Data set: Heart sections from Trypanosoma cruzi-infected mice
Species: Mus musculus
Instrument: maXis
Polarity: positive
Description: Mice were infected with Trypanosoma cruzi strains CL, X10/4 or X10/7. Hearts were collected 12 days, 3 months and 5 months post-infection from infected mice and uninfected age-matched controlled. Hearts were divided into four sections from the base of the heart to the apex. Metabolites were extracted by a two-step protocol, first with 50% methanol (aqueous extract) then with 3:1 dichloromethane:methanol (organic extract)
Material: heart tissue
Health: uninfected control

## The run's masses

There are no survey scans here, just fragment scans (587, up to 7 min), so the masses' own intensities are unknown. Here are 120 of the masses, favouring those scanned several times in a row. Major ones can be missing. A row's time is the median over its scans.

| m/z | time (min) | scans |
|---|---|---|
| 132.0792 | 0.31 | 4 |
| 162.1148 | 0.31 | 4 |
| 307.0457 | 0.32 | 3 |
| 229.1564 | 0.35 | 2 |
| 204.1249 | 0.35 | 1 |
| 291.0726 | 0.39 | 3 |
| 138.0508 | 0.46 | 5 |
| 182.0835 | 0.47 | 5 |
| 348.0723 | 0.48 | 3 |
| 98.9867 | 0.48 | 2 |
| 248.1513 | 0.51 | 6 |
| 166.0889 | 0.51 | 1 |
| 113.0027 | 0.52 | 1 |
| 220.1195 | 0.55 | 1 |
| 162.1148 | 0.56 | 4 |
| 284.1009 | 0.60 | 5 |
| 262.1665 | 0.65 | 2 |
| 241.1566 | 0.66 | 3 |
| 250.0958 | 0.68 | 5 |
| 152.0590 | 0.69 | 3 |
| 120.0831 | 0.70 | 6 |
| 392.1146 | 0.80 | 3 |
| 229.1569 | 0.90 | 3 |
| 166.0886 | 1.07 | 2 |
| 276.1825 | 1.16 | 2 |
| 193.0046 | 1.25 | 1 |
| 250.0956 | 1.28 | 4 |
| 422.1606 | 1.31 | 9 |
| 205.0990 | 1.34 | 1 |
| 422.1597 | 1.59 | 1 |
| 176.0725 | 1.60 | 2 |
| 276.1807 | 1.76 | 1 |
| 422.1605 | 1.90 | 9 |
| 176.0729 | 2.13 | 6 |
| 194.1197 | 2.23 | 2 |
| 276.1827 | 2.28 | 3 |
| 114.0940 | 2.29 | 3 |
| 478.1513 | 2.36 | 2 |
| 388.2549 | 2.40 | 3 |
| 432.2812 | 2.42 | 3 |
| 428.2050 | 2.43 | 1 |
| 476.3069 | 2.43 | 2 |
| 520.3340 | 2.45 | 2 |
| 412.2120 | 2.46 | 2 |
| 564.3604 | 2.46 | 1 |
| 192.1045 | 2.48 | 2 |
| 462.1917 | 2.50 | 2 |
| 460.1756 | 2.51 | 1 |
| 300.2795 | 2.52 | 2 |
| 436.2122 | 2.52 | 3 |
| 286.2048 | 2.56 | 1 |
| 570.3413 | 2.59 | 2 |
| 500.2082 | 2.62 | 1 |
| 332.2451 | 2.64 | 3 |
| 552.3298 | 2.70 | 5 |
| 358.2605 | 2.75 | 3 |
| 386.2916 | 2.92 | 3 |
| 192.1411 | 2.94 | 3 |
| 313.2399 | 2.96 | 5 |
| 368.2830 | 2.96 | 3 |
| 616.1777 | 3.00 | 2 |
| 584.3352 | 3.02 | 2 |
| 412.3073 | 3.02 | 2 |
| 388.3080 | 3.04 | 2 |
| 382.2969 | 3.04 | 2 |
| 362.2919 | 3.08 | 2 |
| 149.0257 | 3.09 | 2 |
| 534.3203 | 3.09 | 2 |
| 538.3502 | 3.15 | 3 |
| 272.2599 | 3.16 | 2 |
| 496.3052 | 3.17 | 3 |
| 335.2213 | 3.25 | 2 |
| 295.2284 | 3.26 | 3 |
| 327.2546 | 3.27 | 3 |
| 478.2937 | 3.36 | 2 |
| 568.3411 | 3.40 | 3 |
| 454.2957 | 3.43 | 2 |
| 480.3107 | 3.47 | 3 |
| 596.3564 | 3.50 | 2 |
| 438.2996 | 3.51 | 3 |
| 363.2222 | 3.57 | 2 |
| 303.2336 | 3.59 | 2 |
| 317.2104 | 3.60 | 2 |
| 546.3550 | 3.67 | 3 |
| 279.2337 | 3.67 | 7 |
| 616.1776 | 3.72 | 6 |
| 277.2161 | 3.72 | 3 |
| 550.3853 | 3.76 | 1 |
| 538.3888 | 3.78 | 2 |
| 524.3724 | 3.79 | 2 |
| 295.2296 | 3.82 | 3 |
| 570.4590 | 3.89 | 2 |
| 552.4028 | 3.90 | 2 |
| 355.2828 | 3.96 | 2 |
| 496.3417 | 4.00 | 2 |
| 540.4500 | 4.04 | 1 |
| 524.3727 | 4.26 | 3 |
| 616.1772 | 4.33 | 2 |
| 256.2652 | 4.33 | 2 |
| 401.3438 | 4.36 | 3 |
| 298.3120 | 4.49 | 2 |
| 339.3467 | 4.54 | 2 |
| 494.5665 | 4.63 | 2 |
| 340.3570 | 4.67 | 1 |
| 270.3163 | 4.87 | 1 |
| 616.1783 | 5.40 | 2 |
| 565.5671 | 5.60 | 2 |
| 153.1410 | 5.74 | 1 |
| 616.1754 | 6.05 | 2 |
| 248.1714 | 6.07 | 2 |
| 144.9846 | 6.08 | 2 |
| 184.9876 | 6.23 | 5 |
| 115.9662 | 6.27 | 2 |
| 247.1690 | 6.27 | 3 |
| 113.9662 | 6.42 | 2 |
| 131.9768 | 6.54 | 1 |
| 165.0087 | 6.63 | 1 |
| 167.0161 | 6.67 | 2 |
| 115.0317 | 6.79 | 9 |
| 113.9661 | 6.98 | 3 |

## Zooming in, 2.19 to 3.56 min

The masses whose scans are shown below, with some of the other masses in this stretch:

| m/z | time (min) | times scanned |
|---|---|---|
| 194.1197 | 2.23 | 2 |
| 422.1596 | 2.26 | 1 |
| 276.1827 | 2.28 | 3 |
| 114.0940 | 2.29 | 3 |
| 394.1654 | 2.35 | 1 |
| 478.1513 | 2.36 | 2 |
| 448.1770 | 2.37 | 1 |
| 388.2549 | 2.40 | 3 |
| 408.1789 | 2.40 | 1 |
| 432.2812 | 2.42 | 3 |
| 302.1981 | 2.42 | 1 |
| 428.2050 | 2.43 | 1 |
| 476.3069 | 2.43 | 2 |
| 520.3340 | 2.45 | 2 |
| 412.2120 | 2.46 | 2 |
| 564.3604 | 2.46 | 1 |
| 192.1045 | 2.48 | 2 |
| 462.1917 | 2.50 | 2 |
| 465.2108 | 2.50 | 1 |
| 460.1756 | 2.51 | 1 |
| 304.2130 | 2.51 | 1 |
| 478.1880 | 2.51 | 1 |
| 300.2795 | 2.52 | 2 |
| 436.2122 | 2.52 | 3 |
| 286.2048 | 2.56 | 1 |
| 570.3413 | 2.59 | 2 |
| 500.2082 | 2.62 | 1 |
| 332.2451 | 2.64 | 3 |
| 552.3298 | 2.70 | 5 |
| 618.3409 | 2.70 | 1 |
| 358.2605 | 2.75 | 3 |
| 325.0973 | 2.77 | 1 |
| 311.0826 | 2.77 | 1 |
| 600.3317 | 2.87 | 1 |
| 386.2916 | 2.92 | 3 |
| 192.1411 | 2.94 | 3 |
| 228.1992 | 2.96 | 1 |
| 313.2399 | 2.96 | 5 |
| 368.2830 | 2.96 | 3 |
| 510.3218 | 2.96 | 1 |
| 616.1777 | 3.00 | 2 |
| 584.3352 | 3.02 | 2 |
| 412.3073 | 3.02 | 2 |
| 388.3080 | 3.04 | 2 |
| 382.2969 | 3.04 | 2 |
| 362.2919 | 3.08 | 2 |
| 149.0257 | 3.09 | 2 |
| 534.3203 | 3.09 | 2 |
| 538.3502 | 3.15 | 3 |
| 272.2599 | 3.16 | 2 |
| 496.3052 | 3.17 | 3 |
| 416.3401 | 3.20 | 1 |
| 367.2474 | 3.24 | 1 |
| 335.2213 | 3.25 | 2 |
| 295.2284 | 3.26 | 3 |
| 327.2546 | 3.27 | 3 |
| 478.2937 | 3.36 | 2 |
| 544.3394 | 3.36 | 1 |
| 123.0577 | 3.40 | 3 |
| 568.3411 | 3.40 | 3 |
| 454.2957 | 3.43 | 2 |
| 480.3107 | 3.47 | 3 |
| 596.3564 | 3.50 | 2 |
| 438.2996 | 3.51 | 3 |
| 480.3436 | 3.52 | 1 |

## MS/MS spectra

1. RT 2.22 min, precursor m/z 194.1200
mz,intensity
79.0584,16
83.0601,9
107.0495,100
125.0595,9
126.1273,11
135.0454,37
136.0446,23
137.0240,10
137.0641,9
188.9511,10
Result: Losses from the precursor: C3H9N to 135.0454. No confident formula. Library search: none.

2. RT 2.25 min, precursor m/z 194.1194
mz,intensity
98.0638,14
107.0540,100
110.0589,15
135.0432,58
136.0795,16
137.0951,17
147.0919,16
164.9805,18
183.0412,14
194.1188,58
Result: The ion is C11H16NO2+. This scan alone may not settle the call. Some main peaks are unassigned, so the spectrum may be mixed.

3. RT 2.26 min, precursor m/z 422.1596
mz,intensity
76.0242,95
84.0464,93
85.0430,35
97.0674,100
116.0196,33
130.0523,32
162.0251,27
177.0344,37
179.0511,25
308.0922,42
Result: Ion C16H28N3O8S+, likely [M+H]+ of C16H27N3O8S; structure open. Some main peaks are unassigned, so the spectrum may be mixed.

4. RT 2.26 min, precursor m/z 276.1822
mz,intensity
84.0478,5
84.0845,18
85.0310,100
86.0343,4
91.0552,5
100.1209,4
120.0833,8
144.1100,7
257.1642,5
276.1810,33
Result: The ion is C13H26NO5+. This scan alone may not settle the call. Some main peaks are unassigned, so the spectrum may be mixed.

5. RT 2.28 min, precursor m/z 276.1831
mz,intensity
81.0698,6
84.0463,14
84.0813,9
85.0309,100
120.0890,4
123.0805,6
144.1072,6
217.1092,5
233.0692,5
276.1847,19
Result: The ion is C13H26NO5+. This scan alone may not settle the call. Some main peaks are unassigned, so the spectrum may be mixed.

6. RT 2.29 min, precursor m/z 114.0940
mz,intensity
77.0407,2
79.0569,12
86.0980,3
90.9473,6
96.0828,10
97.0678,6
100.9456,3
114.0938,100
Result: Losses from the precursor: NH3 to 97.0678, H2O to 96.0828, CO to 86.0980, H2O + NH3 to 79.0569. By mass alone: 86.0980 C5H12N+. Commonly read as 86.0980 (leucine or isoleucine immonium), though other structures fit. No confident formula. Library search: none.

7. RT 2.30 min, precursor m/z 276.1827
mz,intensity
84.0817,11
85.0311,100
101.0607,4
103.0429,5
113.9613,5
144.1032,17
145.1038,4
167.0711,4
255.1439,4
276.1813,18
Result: The ion is C13H26NO5+. This scan alone may not settle the call. Some main peaks are unassigned, so the spectrum may be mixed.

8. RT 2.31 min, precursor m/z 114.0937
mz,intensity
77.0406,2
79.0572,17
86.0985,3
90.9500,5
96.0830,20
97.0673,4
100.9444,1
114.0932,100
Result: Losses from the precursor: NH3 to 97.0673, H2O to 96.0830, CO to 86.0985, H2O + NH3 to 79.0572. No confident formula. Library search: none.

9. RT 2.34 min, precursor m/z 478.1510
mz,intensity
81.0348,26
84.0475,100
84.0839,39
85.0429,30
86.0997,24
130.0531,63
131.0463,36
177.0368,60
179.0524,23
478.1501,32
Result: By mass alone: 81.0348 C5H5O+. No confident formula. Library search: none.

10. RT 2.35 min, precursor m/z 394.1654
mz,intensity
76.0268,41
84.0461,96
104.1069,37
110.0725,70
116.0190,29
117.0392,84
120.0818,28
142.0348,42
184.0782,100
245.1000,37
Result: By mass alone: 120.0818 C8H10N+, 104.1069 C5H14NO+, 84.0461 C4H6NO+. Commonly read as 120.0818 (phenylalanine immonium), 104.1069 (choline), 84.0461 (glutamate or glutamine fragment), though other structures fit. No confident formula. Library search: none.

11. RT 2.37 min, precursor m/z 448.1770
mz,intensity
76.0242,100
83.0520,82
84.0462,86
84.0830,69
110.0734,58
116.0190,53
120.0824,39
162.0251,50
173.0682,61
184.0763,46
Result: No confident formula. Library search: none.

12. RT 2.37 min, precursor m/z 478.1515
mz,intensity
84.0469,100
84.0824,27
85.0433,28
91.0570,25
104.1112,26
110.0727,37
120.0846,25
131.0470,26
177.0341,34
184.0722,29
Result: By mass alone: 84.0824 C5H10N+. Commonly read as 84.0824 (lysine or pipecolate immonium), though other structures fit. No confident formula. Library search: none.

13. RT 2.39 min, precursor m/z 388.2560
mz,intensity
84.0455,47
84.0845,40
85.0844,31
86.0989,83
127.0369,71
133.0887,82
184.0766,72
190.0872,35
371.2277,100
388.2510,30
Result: Losses from the precursor: NH3 to 371.2277. By mass alone: 84.0455 C4H6NO+. Commonly read as 84.0455 (glutamate or glutamine fragment), though other structures fit. No confident formula. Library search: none.

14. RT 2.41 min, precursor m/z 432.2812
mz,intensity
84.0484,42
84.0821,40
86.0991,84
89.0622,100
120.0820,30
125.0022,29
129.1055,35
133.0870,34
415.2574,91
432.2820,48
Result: Ion formula probably C18H42NO10+. The call may need more than this one scan. Some main peaks are unassigned, so the spectrum may be mixed.

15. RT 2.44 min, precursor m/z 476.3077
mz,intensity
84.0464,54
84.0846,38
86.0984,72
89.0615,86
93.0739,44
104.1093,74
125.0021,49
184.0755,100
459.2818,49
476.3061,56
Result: Losses from the precursor: NH3 to 459.2818. No confident formula. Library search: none.

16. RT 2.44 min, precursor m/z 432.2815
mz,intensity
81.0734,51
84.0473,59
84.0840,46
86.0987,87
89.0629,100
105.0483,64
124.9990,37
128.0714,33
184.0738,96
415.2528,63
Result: Losses from the precursor: NH3 to 415.2528. No confident formula. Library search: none.

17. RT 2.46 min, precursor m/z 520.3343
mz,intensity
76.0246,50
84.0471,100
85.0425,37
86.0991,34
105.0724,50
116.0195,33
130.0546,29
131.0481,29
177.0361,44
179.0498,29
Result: Ion formula probably C22H50NO12+. This scan alone may not settle the call. Some main peaks are unassigned, so the spectrum may be mixed.

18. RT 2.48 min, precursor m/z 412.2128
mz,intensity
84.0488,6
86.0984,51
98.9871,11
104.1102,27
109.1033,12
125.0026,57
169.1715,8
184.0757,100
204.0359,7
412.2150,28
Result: Ion C17H35NO8P+, likely [M+H]+ of C17H34NO8P; structure open. This scan alone may not settle the call. (p = 0.71).
Assigned peaks:
184.0757: C12H10NO+

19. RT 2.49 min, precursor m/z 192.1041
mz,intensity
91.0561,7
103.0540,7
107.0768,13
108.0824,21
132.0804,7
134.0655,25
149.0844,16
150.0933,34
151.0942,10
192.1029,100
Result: The ion is C11H14NO2+. This scan alone may not settle the call.

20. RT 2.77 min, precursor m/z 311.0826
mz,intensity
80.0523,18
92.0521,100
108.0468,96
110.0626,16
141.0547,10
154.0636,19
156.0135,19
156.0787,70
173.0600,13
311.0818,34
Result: [M+H]+, C12H14N4O4S, COc1cc(NS(=O)(=O)c2ccc(N)cc2)nc(OC)n1, Sulfadimethoxine [level 2].
Assigned peaks:
311.0818: C12H15N4O4S+ (precursor)
141.0547: C7H9O3+ (loss of C5H6N4OS)
108.0468: C3H10NOS+
92.0521: C3H10NS+

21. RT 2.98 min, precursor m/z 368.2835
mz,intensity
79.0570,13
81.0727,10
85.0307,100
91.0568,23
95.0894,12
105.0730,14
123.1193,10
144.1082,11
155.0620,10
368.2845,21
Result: Ion formula probably C21H38NO4+. This scan alone may not settle the call. Some main peaks are unassigned, so the spectrum may be mixed.

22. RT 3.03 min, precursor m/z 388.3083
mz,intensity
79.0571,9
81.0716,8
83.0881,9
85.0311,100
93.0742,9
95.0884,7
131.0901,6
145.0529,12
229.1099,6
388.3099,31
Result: The ion is C21H42NO5+. This scan alone may not settle the call. Some main peaks are unassigned, so the spectrum may be mixed.

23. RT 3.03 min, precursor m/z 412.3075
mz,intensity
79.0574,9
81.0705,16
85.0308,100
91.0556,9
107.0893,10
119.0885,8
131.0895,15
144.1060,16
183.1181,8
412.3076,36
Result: Ion formula probably C23H42NO5+. Some main peaks are unassigned, so the spectrum may be mixed.

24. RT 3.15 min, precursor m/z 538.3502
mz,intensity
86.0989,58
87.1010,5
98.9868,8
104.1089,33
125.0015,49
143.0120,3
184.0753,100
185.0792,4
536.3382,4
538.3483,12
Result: Ion C26H53NO8P+, likely [M+H]+ of C26H52NO8P; structure open. (p = 0.98). Likely class: Glycerophospholipids.
Assigned peaks:
538.3483: C26H53NO8P+ (precursor)
125.0015: C2H6O4P+

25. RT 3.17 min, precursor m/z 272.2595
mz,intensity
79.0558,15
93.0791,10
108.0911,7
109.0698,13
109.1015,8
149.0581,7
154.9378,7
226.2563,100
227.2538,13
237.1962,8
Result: Ion formula probably C16H34NO2+.

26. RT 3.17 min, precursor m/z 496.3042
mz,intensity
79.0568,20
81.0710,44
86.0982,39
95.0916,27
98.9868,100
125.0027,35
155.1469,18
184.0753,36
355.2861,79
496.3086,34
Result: Ion formula probably C23H47NO8P+. (p = 0.73).
Assigned peaks:
496.3086: C23H47NO8P+ (precursor)
355.2861: C21H39O4+ (loss of C2H8NO4P)
86.0982: C5H12N+
81.0710: C6H9+

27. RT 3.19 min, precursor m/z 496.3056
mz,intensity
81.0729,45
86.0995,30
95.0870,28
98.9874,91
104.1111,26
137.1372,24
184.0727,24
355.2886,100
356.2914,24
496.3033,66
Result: Ion formula probably C23H47NO8P+.

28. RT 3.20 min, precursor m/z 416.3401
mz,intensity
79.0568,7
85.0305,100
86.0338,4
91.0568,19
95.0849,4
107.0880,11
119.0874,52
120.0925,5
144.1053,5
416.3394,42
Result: Ion formula probably C23H46NO5+. This scan alone may not settle the call. Some main peaks are unassigned, so the spectrum may be mixed.

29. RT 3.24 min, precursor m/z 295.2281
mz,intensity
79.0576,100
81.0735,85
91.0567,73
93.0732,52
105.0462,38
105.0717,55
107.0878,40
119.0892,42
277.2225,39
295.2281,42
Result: The ion is C18H31O3+. This scan alone may not settle the call. Some main peaks are unassigned, so the spectrum may be mixed.

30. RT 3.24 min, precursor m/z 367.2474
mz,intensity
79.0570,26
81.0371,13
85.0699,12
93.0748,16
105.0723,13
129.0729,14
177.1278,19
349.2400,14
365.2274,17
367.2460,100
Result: Ion formula probably C21H35O5+.

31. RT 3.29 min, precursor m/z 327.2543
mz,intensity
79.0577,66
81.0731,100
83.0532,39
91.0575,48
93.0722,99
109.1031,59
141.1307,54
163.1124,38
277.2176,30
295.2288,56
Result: Ion formula probably C19H35O4+. Some main peaks are unassigned, so the spectrum may be mixed.

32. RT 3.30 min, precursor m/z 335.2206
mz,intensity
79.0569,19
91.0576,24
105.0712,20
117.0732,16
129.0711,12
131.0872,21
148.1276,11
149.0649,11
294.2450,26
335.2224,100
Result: The ion is C20H31O4+.

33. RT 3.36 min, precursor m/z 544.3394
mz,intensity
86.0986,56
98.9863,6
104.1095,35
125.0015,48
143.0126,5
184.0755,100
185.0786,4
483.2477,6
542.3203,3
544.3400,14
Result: The ion is C28H51NO7P+. (p = 0.97). Likely class: Glycerophospholipids. This scan alone may not settle the call.
Assigned peaks:
544.3400: C28H51NO7P+ (precursor)
184.0755: C12H10NO+
125.0015: C2H6O4P+

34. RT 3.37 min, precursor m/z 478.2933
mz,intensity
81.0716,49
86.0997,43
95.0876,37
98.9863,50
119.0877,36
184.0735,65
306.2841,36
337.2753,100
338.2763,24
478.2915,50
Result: Ion formula probably C23H45NO7P+. (p = 0.66). Likely class: Glycerophospholipids.
Assigned peaks:
478.2915: C23H45NO7P+ (precursor)
337.2753: C21H37O3+ (loss of C2H8NO4P)
184.0735: C5H15NO4P+

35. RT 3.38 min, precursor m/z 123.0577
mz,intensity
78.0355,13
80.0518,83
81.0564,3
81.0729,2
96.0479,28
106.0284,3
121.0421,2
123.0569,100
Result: Losses from the precursor: HCN to 96.0479, HNCO to 80.0518, CH3NO to 78.0355. No confident formula. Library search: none.

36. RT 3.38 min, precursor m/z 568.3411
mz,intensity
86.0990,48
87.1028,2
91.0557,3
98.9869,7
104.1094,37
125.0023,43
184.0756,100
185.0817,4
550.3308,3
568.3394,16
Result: C30H50NO7P, seen as [M+H]+: LPC 22:6. Compound class: lysophosphatidylcholine.
Assigned peaks:
568.3394: C30H51NO7P+ (precursor)
184.0756: C12H10NO+

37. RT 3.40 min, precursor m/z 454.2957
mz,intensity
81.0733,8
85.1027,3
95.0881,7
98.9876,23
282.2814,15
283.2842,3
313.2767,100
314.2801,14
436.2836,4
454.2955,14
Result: LPE 16:0, C21H44NO7P, [M+H]+; lysophosphatidylethanolamine by its class-specific fragments.
Assigned peaks:
454.2955: C21H45NO7P+ (precursor)
313.2767: C19H37O3+ (loss of C2H8NO4P)
282.2814: C18H36NO+ (loss of C3H9O6P)

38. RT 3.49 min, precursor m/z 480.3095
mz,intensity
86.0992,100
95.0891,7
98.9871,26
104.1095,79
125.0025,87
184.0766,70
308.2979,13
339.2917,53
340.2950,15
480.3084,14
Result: The ion is C23H47NO7P+. (p = 1.00). Likely class: Glycerophospholipids.
Assigned peaks:
480.3084: C23H47NO7P+ (precursor)
339.2917: C21H39O3+ (loss of C2H8NO4P)
308.2979: C20H38NO+ (loss of C3H9O6P)
184.0766: C12H10NO+

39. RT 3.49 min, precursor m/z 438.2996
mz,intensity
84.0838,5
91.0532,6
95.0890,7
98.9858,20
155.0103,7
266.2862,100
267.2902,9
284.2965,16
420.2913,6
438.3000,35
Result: Tentative: LPE O-16:1 (C21H44NO6P, [M+H]+).
Assigned peaks:
438.3000: C21H45NO6P+ (precursor)
284.2965: C18H38NO+ (loss of C3H7O5P)
266.2862: C18H36N+ (loss of C3H9O6P)
155.0103: C3H8O5P+
98.9858: H4O4P+

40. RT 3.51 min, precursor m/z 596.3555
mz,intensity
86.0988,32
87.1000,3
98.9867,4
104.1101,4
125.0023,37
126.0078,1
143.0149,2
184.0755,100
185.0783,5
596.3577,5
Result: Likely the lipid PC 20:1;O2 (C28H54NO10P, [M+H]+). (p = 0.77).
Assigned peaks:
596.3577: C28H55NO10P+ (precursor)
184.0755: C12H10NO+

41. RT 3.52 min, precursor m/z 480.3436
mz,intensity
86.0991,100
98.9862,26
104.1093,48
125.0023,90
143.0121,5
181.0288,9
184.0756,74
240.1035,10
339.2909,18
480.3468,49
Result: Ion C24H51NO6P+, likely [M+H]+ of C24H50NO6P; structure open.

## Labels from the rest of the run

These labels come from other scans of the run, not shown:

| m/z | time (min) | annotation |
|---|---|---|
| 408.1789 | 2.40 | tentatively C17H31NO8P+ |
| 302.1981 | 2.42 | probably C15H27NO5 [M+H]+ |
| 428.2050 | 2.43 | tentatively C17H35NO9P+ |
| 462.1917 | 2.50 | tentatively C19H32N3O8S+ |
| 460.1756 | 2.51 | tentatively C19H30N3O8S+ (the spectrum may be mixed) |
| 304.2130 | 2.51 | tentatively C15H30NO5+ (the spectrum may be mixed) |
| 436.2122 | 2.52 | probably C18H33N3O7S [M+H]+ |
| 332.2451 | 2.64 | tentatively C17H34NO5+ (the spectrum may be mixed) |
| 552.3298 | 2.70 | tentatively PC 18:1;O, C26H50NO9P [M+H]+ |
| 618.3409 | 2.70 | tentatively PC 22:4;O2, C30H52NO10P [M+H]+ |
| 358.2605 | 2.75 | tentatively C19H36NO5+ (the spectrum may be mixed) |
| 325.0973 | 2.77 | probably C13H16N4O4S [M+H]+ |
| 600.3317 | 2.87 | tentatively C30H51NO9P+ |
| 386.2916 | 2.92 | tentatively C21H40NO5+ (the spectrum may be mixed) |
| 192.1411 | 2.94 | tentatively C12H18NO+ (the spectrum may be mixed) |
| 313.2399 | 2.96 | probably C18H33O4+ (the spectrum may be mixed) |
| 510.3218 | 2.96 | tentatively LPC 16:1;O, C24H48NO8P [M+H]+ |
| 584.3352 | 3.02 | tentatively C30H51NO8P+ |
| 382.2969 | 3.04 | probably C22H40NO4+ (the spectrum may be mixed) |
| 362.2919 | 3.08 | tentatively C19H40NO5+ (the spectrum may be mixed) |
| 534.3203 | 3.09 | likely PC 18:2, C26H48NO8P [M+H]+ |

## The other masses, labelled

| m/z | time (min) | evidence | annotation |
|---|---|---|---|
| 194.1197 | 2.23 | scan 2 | probably C11H16NO2+ (the spectrum may be mixed) |
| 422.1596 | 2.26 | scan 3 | probably C16H27N3O8S [M+H]+ (the spectrum may be mixed) |
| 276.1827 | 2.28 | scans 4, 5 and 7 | probably C13H26NO5+ (the spectrum may be mixed) |
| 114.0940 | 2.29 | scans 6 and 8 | unlabelled |
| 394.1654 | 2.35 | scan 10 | unlabelled |
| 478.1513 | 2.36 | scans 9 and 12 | unlabelled |
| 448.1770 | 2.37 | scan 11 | unlabelled |
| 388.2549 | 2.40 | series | probably a PEG-type polymer or detergent, in a series 44.026 Da apart in neutral mass |
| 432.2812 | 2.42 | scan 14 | tentatively C18H42NO10+ (the spectrum may be mixed), in a PEG-type series, so probably a contaminant |
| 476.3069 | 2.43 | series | probably a PEG-type polymer or detergent, in a series 44.026 Da apart in neutral mass |
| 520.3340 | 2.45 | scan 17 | tentatively C22H50NO12+ (the spectrum may be mixed), in a PEG-type series, so probably a contaminant |
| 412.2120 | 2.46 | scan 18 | probably C17H34NO8P [M+H]+ |
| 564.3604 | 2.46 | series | probably a PEG-type polymer or detergent, in a series 44.026 Da apart in neutral mass |
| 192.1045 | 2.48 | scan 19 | probably C11H14NO2+ |
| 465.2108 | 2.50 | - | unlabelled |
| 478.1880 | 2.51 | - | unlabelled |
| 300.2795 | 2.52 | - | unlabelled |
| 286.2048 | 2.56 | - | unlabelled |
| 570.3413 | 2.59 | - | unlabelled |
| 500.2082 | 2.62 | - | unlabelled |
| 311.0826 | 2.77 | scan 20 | putatively Sulfadimethoxine, C12H14N4O4S [M+H]+, often an added standard |
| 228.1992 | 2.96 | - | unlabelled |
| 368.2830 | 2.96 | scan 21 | tentatively C21H38NO4+ (the spectrum may be mixed) |
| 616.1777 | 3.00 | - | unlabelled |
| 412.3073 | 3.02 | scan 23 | tentatively C23H42NO5+ (the spectrum may be mixed) |
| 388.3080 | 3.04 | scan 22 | probably C21H42NO5+ (the spectrum may be mixed) |
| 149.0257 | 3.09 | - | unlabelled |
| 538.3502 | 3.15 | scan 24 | probably C26H52NO8P [M+H]+ |
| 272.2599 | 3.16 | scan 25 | tentatively C16H34NO2+ |
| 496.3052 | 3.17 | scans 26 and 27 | tentatively C23H47NO8P+ |
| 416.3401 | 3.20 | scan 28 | tentatively C23H46NO5+ (the spectrum may be mixed) |
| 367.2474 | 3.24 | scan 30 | tentatively C21H35O5+ |
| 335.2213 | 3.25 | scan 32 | probably C20H31O4+ |
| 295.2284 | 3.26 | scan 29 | probably C18H31O3+ (the spectrum may be mixed) |
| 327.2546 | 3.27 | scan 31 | tentatively C19H35O4+ (the spectrum may be mixed) |
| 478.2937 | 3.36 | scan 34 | tentatively C23H45NO7P+ |
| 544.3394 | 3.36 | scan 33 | probably C28H51NO7P+ |
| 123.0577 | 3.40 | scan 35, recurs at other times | unlabelled (perhaps background, or a peak's tail) |
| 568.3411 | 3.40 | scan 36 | putatively LPC 22:6, C30H50NO7P [M+H]+ |
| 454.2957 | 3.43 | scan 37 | LPE 16:0, C21H44NO7P [M+H]+ |
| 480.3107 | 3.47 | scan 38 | C23H47NO7P+ |
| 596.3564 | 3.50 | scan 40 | likely PC 20:1;O2, C28H54NO10P [M+H]+ |
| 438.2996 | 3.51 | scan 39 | tentatively LPE O-16:1 or an isomer, C21H44NO6P [M+H]+ |
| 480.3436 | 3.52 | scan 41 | probably C24H50NO6P [M+H]+ |